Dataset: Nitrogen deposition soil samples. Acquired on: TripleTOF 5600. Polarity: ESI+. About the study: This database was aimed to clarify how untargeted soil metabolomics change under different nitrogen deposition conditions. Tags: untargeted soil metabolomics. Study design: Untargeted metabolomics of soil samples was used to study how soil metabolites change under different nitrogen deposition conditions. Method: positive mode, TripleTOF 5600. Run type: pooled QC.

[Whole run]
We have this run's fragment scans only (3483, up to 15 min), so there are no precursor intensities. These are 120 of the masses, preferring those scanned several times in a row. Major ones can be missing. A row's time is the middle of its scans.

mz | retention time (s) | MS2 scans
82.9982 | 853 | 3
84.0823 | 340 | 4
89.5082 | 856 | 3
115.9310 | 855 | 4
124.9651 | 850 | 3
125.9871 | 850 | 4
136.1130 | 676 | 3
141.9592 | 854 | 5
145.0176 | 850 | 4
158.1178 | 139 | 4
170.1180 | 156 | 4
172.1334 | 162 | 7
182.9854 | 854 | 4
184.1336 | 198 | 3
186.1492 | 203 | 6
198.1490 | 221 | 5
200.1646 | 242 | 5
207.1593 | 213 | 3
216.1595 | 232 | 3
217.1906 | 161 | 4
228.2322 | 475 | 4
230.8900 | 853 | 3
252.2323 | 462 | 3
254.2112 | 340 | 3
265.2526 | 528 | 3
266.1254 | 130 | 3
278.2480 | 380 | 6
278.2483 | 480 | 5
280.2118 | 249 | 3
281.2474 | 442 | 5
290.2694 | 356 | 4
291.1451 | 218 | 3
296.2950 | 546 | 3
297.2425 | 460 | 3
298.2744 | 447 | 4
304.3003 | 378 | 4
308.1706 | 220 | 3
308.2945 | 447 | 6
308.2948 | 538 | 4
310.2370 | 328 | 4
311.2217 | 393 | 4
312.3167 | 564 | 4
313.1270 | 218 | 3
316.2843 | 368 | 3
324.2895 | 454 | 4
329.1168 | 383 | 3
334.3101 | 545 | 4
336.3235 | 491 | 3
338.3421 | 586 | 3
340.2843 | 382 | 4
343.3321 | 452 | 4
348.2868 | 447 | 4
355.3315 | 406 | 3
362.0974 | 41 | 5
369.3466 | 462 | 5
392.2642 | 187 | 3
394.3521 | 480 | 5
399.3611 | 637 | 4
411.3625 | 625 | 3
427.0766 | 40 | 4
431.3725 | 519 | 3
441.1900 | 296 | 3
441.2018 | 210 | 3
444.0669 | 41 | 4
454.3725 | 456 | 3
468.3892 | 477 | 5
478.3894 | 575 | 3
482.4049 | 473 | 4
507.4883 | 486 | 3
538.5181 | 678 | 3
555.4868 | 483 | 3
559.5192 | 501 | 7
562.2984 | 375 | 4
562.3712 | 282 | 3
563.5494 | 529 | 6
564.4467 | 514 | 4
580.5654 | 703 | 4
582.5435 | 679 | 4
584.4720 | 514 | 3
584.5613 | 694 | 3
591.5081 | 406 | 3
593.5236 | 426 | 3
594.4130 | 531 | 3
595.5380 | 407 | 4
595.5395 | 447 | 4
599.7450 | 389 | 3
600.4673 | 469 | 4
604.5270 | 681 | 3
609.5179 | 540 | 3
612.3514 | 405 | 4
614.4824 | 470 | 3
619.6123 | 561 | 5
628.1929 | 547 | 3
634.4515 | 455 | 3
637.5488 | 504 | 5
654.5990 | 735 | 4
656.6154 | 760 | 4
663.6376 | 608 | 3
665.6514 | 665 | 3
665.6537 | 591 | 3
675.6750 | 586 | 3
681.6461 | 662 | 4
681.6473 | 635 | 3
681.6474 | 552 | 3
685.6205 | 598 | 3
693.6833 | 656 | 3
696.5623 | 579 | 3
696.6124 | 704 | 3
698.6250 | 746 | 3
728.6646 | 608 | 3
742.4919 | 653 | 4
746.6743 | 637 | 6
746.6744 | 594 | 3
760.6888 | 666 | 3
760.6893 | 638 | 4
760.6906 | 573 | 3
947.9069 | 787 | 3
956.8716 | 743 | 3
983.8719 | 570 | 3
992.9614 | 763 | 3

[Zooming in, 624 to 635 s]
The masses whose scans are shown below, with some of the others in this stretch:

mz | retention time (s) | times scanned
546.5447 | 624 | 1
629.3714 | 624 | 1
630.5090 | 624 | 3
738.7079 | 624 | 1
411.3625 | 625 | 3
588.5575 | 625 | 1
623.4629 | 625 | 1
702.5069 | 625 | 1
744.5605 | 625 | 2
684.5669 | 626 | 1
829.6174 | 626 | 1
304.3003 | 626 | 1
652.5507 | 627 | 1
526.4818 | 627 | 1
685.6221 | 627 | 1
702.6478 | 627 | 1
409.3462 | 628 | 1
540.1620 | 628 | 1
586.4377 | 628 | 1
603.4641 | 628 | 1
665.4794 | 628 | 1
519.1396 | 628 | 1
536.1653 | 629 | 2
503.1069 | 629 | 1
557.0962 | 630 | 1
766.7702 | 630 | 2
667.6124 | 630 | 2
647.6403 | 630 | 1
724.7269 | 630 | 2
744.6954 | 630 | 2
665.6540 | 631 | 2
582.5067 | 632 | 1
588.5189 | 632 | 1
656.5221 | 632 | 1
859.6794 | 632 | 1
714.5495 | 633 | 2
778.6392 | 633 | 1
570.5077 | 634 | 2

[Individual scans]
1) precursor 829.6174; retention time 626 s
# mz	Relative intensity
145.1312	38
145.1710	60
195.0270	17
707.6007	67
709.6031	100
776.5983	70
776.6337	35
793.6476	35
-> Precursor loses HCl to 793.6476. By mass alone: 145.1710 C8H21N2+.

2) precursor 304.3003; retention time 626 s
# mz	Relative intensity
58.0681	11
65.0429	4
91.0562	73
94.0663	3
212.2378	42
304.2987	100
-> [M]+ of C21H38N: Benzododecinium, CCCCCCCCCCCC[N+](C)(C)Cc1ccccc1, or an isomer much like it. Class: Benzene and substituted derivatives.
Peak assignments:
  m/z 304.2987 precursor
  m/z 212.2378 C14H30N+ (C7H8 lost)
  m/z 91.0562 C7H7+
Possible structures for C21H38N [M]+ (probability):
  Benzododecinium, CCCCCCCCCCCC[N+](C)(C)Cc1ccccc1, p=48%
  none of these, p=52%

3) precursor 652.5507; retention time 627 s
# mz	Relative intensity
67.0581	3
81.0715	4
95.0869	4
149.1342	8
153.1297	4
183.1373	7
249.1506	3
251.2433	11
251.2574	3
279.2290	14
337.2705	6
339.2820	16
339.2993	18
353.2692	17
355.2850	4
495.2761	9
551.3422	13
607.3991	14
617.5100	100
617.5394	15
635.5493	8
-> Ion C39H74NO6+, likely [M+NH4]+ of C39H70O6; structure open.
Peak assignments:
  m/z 617.5100 C39H69O5+ (H2O + NH3 lost)
  m/z 355.2850 C21H39O4+
  m/z 353.2692 C21H37O4+
  m/z 183.1373 C11H19O2+
  m/z 149.1342 C11H17+
  m/z 95.0869 C7H11+

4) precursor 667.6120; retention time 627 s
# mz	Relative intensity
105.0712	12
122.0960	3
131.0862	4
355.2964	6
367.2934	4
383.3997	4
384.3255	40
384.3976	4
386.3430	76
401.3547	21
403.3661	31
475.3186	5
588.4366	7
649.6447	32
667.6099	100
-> Ion C44H79N2O2+, likely [M+H]+ of C44H78N2O2; structure open.
Peak assignments:
  m/z 667.6099 precursor
  m/z 403.3661 C26H47N2O+
  m/z 401.3547 C26H45N2O+
  m/z 386.3430 C26H44NO+
  m/z 384.3255 C26H42NO+
  m/z 383.3997 C24H51N2O+
  m/z 355.2964 C25H39O+
  m/z 131.0862 C10H11+
  m/z 105.0712 C8H9+
Possible structures for C44H78N2O2 [M+H]+ (probability):
  CCCCCCCCC=CCCCCCCCC(=O)NCc1cccc(CNC(=O)CCCCCCCCCCCCCCCCC)c1 (in silico), p=11%
  CCCCCCCCC=CCCCCCCCC(=O)NCc1ccc(CNC(=O)CCCCCCCCCCCCCCCCC)cc1 (in silico), p=6%
  none of these, p=83%

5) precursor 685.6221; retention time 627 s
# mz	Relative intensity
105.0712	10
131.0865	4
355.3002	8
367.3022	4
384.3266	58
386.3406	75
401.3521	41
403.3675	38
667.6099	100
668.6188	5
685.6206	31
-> Ion C44H81N2O3+, likely [M+H]+ of C44H80N2O3; structure open. Class: Fatty Acyls.
Peak assignments:
  m/z 685.6206 precursor
  m/z 667.6099 C44H79N2O2+ (H2O lost)
  m/z 403.3675 C26H47N2O+
  m/z 401.3521 C26H45N2O+
  m/z 386.3406 C26H44NO+
  m/z 384.3266 C26H42NO+
  m/z 367.3022 C26H39O+
  m/z 105.0712 C8H9+
Possible structures for C44H80N2O3 [M+H]+ (probability):
  CCCCCCCCCCCCCCCCCC(=O)NCc1cccc(CNC(=O)CCCCCCCCCCC(O)CCCCCC)c1, p=23%
  CCCCCCCCCCCCCCCCCC(=O)NCc1cccc(CNC(=O)CCCCCCCCCCCCCCCCCO)c1 (in silico), p=3%
  none of these, p=74%

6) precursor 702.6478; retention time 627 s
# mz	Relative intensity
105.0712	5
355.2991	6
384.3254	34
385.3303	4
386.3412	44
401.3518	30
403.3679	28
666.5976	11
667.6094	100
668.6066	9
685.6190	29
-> Elutes with scan 5, and together they fit one molecule, C44H80N2O3, as [M+H]+ there and [M+NH4]+ here. The ion is then C44H84N3O3+.
Peak assignments:
  m/z 685.6190 C44H81N2O3+ (NH3 lost)
  m/z 668.6066 C43H78N3O2+
  m/z 667.6094 C44H79N2O2+ (H2O + NH3 lost)
  m/z 403.3679 C26H47N2O+
  m/z 401.3518 C26H45N2O+
  m/z 105.0712 C8H9+

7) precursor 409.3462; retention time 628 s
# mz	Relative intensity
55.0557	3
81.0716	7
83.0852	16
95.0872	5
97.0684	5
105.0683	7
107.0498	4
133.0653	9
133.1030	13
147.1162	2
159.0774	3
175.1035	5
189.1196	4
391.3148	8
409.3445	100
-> Ion C29H45O+, likely [M+H]+ of C29H44O; structure open. Class: Steroids and steroid derivatives. A better scan would help confirm this.
Peak assignments:
  m/z 409.3445 precursor
  m/z 147.1162 C11H15+
  m/z 133.1030 C10H13+
  m/z 133.0653 C9H9O+
  m/z 107.0498 C7H7O+
  m/z 105.0683 C8H9+
  m/z 95.0872 C7H11+
  m/z 83.0852 C6H11+
  m/z 81.0716 C6H9+
  m/z 55.0557 C4H7+
Possible structures (probability):
  CCC(C=CC(C)C1CCC2C3C=CC4=CC(=O)CCC4(C)C3CCC12C)C(C)C as [M+H]+ (in silico), p=13%
  6-Hydroxystigmasta-4,22-dien-3-one, CCC(C=CC(C)C1CCC2C3CC(O)C4=CC(=O)CCC4(C)C3CCC12C)C(C)C as [M+H-H2O]+, p=5%
  none of these, p=82%

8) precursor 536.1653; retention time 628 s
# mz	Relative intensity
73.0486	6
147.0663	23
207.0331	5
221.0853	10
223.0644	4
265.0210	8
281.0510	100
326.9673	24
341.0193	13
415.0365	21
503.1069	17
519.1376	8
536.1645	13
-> Reads as siloxane background ion.

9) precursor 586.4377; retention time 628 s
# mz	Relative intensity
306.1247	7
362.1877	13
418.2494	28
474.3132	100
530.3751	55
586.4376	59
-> Ion C36H61NO3P+, likely [M+H]+ of C36H60NO3P; structure open. Class: Benzene and substituted derivatives.
Peak assignments:
  m/z 586.4376 precursor
  m/z 530.3751 C32H53NO3P+ (C4H8 lost)
  m/z 474.3132 C28H45NO3P+
  m/z 418.2494 C24H37NO3P+
  m/z 362.1877 C20H29NO3P+
  m/z 306.1247 C16H21NO3P+
Possible structures for C36H60NO3P [M+H]+ (probability):
  CCCCN(CCCC)P(=O)(Oc1ccc(C(C)(C)C)cc1C(C)(C)C)Oc1ccc(C(C)(C)C)cc1C(C)(C)C (in silico), p=11%
  CC(C)(C)c1cc(C(C)(C)C)c(OP(N)(=O)Oc2c(C(C)(C)C)cc(C(C)(C)C)cc2C(C)(C)C)c(C(C)(C)C)c1 (in silico), p=3%
  none of these, p=86%

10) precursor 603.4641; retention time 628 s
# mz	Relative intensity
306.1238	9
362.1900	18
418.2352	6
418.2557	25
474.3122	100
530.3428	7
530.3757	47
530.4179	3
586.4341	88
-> Comes out with scan 9, and together they fit one molecule, C36H60NO3P, as [M+H]+ there and [M+NH4]+ here. That would make the ion C36H64N2O3P+.
Peak assignments:
  m/z 586.4341 C36H61NO3P+ (NH3 lost)
  m/z 530.3757 C32H53NO3P+ (C4H11N lost)
  m/z 474.3122 C28H45NO3P+
  m/z 418.2557 C24H37NO3P+
  m/z 362.1900 C20H29NO3P+
  m/z 306.1238 C16H21NO3P+

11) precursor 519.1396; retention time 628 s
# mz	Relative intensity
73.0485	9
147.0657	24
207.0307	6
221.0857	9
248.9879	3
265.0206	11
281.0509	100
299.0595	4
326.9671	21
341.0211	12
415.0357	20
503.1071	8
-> Reads as siloxane background ion.

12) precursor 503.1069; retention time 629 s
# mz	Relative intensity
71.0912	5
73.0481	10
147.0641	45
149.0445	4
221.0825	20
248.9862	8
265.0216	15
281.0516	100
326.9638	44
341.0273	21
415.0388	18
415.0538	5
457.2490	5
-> Reads as siloxane background ion.

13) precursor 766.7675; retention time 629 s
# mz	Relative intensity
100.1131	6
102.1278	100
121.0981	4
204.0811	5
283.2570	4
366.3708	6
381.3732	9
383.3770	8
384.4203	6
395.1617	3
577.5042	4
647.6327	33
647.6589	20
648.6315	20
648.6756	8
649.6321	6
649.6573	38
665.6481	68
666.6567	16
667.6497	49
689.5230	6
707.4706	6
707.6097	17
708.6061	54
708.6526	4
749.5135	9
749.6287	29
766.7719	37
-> By mass alone: 102.1278 C6H16N+, 100.1131 C6H14N+.

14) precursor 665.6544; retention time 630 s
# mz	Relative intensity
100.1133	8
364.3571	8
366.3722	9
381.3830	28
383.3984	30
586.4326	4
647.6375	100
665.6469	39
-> Ion C42H85N2O3+, likely [M+H]+ of C42H84N2O3; structure open.

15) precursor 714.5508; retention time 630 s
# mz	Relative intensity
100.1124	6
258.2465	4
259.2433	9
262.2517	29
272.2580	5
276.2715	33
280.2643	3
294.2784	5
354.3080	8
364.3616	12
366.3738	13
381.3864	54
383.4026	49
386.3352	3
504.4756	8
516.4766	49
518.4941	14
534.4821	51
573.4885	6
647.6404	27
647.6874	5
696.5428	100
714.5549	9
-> Ion C40H76NO9+, likely [M+H]+ of C40H75NO9; structure open. Class: Sphingolipids.
Peak assignments:
  m/z 714.5549 precursor
  m/z 696.5428 C40H74NO8+ (H2O lost)
  m/z 573.4885 C37H65O4+
  m/z 518.4941 C34H64NO2+
  m/z 516.4766 C34H62NO2+
  m/z 504.4756 C33H62NO2+
  m/z 366.3738 C24H48NO+
  m/z 364.3616 C24H46NO+
  m/z 294.2784 C19H36NO+
  m/z 276.2715 C19H34N+
  m/z 272.2580 C16H34NO2+
  m/z 262.2517 C18H32N+
  m/z 259.2433 C19H31+
  m/z 100.1124 C6H14N+

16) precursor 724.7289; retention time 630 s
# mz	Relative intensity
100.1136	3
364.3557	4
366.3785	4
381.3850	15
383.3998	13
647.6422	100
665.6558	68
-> Ranked ion formulas (unconfirmed): C50H94NO+ 0.10. Precursor loses C3H9N to 665.6558.

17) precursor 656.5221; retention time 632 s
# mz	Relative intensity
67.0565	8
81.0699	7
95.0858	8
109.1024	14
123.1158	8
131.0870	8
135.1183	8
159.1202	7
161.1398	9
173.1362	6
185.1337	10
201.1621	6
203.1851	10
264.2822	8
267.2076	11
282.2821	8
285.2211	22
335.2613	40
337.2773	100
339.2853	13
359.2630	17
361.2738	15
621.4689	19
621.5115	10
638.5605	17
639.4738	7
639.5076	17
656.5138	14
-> Ion formula C41H70NO5+; adduct and structure open. Class: Glycerolipids.
Peak assignments:
  m/z 639.5076 C41H67O5+ (NH3 lost)
  m/z 361.2738 C23H37O3+
  m/z 335.2613 C21H35O3+
  m/z 285.2211 C20H29O+
  m/z 282.2821 C18H36NO+
  m/z 201.1621 C15H21+
  m/z 185.1337 C14H17+
  m/z 135.1183 C10H15+
  m/z 131.0870 C10H11+
  m/z 123.1158 C9H15+
  m/z 109.1024 C8H13+
  m/z 95.0858 C7H11+
  m/z 81.0699 C6H9+

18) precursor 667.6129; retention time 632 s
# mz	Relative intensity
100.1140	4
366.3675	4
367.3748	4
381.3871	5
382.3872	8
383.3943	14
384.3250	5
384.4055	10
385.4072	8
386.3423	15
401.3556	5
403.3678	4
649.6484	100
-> Tentative composition C44H79N2O2+. A better scan would help confirm this. Some main peaks are unassigned, so the spectrum may be mixed.

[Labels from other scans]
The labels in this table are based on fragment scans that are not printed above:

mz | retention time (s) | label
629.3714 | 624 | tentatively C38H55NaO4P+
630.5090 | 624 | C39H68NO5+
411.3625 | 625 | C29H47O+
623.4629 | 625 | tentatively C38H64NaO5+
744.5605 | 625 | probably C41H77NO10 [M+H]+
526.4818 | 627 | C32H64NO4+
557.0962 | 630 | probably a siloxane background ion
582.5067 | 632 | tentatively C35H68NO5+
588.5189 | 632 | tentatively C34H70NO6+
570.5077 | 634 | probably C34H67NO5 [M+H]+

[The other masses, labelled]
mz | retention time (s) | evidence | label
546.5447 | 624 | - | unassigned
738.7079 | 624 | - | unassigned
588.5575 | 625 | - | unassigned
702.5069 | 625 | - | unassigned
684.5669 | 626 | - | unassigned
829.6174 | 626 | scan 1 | unassigned
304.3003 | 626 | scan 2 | Benzododecinium or an isomer, C21H38N [M]+, usually a lab contaminant
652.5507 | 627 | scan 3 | probably C39H70O6 [M+NH4]+
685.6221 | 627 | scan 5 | probably C44H80N2O3 [M+H]+
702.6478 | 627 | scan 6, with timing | probably [M+NH4]+ of the molecule that gives 685.6221 (C44H80N2O3)
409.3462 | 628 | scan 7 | probably C29H44O [M+H]+
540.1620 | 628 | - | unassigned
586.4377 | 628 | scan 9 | probably C36H60NO3P [M+H]+
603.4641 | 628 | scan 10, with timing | probably [M+NH4]+ of the molecule that gives 586.4377 (C36H60NO3P)
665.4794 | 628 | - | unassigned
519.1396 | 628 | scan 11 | probably a siloxane background ion
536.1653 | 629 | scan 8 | probably a siloxane background ion
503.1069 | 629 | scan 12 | probably a siloxane background ion
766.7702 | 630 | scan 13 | unassigned
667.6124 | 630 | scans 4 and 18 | probably C44H78N2O2 [M+H]+
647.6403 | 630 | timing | probably [M+H-H2O]+ of the molecule that gives 665.6540 (C42H84N2O3)
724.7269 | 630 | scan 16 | unassigned
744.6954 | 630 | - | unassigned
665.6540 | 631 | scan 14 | probably C42H84N2O3 [M+H]+
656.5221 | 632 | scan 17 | C41H70NO5+
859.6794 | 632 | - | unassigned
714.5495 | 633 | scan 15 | probably C40H75NO9 [M+H]+
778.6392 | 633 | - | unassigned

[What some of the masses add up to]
- At 627 s, 2 masses probably come from one molecule, C44H80N2O3: 685.6221 [M+H]+ and 702.6478 [M+NH4]+.
- At 628 s, 2 masses probably come from one molecule, C36H60NO3P: 586.4377 [M+H]+ and 603.4641 [M+NH4]+.
- At 631 s, 2 masses probably come from one molecule, C42H84N2O3: 665.6540 [M+H]+ and 647.6403 [M+H-H2O]+.